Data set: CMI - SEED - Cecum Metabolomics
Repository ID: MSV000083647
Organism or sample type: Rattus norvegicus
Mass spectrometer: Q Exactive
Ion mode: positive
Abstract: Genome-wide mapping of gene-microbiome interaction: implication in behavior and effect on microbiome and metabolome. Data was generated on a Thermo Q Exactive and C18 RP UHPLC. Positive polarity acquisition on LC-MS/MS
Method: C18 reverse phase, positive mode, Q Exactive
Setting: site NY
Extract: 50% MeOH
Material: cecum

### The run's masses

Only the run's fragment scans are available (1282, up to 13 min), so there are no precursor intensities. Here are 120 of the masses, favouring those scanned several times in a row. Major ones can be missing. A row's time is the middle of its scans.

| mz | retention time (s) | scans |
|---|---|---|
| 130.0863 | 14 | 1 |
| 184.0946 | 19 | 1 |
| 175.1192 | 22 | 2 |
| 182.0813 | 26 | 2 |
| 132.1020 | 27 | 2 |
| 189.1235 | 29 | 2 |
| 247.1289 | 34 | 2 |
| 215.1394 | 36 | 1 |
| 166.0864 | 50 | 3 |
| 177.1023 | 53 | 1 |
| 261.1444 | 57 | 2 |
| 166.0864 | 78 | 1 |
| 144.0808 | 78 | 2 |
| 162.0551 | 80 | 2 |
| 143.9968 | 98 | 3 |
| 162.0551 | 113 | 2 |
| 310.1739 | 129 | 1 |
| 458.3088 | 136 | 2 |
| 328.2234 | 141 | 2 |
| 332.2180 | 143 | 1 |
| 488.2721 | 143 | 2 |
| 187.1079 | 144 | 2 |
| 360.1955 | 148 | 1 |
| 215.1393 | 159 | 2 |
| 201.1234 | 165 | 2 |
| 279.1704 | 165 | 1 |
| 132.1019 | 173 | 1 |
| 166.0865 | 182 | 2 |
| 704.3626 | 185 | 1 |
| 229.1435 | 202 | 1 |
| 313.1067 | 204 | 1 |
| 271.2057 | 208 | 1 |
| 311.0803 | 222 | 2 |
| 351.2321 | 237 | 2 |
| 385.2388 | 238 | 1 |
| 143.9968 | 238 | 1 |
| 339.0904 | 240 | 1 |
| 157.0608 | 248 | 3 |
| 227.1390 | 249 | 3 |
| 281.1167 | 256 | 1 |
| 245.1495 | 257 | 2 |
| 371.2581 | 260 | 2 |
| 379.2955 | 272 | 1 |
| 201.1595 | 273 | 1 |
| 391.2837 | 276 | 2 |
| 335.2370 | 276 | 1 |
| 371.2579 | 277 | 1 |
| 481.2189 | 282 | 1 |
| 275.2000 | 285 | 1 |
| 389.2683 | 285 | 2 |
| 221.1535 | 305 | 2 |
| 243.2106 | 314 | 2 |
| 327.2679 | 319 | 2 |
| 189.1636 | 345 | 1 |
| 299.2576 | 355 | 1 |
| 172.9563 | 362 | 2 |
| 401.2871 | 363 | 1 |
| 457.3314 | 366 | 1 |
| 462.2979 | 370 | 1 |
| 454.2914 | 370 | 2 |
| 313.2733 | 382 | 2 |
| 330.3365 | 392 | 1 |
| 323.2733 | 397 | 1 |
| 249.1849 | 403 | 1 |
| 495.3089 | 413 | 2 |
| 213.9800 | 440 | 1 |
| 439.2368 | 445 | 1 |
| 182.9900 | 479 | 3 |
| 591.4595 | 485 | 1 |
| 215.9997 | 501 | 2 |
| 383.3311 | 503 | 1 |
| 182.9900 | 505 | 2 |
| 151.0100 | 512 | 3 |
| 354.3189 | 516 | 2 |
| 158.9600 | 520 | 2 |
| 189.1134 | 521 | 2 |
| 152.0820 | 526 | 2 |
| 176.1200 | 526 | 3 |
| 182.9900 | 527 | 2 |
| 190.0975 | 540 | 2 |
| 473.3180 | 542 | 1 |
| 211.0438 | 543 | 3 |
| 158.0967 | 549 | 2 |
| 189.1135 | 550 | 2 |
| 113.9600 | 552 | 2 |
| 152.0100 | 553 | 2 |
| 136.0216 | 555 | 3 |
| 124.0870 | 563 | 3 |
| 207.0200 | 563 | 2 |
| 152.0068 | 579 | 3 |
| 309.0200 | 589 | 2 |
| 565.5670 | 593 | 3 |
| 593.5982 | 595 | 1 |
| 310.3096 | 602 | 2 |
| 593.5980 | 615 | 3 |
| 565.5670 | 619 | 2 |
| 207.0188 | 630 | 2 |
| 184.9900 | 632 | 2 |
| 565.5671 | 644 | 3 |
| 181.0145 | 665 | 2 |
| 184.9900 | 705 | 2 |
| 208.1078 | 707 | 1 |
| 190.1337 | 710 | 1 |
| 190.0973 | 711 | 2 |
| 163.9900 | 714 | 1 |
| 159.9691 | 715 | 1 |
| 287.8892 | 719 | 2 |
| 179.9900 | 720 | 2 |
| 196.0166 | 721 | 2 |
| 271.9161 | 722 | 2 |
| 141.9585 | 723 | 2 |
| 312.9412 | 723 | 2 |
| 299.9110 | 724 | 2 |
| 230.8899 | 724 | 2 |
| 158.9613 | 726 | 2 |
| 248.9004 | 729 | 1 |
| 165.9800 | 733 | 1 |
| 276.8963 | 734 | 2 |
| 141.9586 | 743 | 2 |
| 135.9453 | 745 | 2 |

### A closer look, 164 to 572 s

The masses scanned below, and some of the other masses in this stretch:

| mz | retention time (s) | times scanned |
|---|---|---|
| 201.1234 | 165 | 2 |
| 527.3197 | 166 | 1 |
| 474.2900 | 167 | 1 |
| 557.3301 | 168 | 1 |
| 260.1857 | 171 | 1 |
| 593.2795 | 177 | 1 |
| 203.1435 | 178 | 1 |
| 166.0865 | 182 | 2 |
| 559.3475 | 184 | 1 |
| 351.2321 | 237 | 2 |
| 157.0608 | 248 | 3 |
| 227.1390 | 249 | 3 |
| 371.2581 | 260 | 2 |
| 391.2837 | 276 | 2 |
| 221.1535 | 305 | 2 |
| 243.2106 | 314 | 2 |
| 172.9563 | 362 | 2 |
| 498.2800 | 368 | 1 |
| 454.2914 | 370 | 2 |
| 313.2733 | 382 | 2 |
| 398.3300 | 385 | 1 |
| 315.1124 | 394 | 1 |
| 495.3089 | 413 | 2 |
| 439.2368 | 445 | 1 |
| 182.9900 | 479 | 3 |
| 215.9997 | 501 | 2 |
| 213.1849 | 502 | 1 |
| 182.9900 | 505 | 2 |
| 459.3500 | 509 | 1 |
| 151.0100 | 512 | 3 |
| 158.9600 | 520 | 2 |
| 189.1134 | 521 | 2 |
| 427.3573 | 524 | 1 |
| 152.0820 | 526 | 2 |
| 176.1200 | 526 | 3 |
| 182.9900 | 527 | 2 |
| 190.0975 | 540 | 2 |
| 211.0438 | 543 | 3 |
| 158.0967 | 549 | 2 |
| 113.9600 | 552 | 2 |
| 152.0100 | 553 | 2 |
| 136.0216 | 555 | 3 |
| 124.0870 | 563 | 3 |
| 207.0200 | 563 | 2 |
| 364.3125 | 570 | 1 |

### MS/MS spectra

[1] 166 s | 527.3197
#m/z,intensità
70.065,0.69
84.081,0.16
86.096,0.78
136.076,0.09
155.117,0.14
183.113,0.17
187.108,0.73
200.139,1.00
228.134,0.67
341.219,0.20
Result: C24H43N6O7+; most likely C24H42N6O7 as [M+H]+. No structure assigned. (p = 0.94) Likely class: Polypeptides.

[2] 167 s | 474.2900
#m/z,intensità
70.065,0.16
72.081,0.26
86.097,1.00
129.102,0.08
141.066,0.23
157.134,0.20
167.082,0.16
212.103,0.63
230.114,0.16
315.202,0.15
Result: C21H40N5O7+; most likely C21H39N5O7 as [M+H]+. No structure assigned. (p = 0.92)

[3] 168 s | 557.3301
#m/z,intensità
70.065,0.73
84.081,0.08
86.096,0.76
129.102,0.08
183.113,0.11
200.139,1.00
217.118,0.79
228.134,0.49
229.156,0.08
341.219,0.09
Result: C25H45N6O8+; most likely C25H44N6O8 as [M+H]+. No structure assigned. (p = 0.91) Likely class: Polypeptides.

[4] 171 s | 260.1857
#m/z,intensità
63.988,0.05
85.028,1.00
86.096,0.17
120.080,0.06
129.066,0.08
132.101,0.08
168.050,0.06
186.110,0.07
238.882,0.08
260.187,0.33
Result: Best ion formula, uncertain: C13H26NO4+. (p = 0.81)

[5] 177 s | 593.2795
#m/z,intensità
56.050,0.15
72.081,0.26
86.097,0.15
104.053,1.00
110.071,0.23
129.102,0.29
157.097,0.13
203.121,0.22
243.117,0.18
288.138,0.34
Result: C24H45N6O7S2+; most likely C24H44N6O7S2 as [M+H]+. No structure assigned. (p = 0.96)

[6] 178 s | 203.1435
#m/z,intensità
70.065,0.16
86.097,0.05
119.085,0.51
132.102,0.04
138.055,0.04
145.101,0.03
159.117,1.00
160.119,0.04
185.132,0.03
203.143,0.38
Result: Low-mass fragments fit 159.117 C12H15+, 119.085 C9H11+. No formula scored well. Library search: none.

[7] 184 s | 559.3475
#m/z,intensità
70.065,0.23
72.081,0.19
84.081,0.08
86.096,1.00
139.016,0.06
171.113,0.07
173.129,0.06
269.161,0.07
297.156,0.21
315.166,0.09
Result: C25H47N6O8+; most likely C25H46N6O8 as [M+H]+. No structure assigned. (p = 0.86)

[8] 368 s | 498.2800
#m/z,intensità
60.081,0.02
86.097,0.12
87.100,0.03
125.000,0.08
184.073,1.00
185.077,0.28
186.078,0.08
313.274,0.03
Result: A weak lead: LPS 16:0, C22H44NO9P, [M+H]+. (p = 0.65)

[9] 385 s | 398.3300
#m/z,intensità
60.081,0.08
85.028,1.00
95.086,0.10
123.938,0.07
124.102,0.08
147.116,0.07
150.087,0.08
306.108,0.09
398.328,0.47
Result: Low-mass fragments fit 95.086 C7H11+, 85.028 C4H5O2+, 60.081 C3H10N+. Often a marker: 85.028 (the acylcarnitine marker); isomers are possible. No formula scored well. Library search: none.

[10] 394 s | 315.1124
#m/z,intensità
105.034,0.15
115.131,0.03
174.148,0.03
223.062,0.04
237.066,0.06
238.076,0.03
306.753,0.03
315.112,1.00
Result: Neutral losses: C6H6 to 237.066. C20H15N2O2+; most likely C20H14N2O2 as [M+H]+. No structure assigned. A better scan would help confirm this. (p = 0.87)

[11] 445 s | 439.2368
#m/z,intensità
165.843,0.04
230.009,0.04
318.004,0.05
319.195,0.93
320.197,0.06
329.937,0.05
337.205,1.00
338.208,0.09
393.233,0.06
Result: Candidate ion formulas, none certain: C20H41O6P2+, score 0.21; C21H35N4O4S+, score 0.20. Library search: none.

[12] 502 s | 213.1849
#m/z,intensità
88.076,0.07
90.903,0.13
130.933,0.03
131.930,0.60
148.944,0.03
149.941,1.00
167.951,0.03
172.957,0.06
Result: Reads as inorganic or metal-containing ion. (p = 0.80)

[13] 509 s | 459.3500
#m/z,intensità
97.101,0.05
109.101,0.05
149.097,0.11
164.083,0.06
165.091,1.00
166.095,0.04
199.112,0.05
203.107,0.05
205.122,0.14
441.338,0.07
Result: Low-mass fragments fit 149.097 C10H13O+, 97.101 C7H13+. Candidate ion formulas, none certain: C26H51O4S+, score 0.55. The first would be C26H50O4S as [M+H]+. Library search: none.

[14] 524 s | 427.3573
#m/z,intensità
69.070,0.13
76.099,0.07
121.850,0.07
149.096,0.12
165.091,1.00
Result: C29H47O2+; most likely C29H46O2 as [M+H]+. No structure assigned. (p = 0.74). Likely class: Prenol lipids.
Chance of each structure for C29H46O2 [M+H]+:
9% CC(C)=CCCC(C)CCCC(C)=CCCC1(C)CCc2c(C)c(O)c(C)c(C)c2O1 (in silico)
8% CC(C)=CCCC(C)=CCCC(C)CCCC1(C)CCc2c(C)c(O)c(C)c(C)c2O1
83% not listed

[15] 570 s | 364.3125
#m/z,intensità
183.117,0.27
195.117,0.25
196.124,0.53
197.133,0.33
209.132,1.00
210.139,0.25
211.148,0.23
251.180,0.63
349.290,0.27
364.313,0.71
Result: No formula scored well. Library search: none.

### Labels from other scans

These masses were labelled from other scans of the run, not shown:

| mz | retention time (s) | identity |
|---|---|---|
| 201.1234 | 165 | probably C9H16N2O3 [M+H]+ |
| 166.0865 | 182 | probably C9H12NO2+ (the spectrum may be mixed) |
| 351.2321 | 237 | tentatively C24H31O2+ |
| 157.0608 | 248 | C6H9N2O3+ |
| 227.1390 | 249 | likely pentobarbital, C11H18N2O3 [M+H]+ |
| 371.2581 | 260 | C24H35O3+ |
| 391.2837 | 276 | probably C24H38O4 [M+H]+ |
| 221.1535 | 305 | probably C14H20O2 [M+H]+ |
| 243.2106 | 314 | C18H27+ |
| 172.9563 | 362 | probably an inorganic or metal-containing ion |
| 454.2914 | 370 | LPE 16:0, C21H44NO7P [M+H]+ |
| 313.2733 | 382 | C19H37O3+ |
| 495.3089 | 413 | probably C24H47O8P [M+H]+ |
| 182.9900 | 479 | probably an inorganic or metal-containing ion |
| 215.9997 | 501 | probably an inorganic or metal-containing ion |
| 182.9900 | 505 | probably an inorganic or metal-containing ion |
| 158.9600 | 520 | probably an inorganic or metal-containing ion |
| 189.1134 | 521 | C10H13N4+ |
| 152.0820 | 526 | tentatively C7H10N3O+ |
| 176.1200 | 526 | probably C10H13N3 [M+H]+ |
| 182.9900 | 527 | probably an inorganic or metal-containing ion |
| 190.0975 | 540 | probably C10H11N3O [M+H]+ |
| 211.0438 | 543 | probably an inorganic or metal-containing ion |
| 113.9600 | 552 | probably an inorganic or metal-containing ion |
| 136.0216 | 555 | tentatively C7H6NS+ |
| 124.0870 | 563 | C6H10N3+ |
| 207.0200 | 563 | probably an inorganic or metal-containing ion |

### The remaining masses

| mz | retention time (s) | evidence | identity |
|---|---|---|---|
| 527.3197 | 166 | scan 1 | probably C24H42N6O7 [M+H]+ |
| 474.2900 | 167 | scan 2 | probably C21H39N5O7 [M+H]+ |
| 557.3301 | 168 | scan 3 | probably C25H44N6O8 [M+H]+ |
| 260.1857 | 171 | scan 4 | tentatively C13H26NO4+ |
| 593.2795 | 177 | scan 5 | probably C24H44N6O7S2 [M+H]+ |
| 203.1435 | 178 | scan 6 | unassigned |
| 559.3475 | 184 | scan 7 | probably C25H46N6O8 [M+H]+ |
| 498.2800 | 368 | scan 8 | tentatively LPS 16:0, C22H44NO9P [M+H]+ |
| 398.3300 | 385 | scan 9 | unassigned |
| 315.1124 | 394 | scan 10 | probably C20H14N2O2 [M+H]+ |
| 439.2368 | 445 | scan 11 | unassigned |
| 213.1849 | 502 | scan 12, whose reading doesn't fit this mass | unassigned |
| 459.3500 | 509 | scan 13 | unassigned |
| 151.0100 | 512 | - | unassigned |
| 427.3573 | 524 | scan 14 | probably C29H46O2 [M+H]+ |
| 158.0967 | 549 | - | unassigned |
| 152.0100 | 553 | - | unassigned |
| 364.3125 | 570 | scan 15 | unassigned |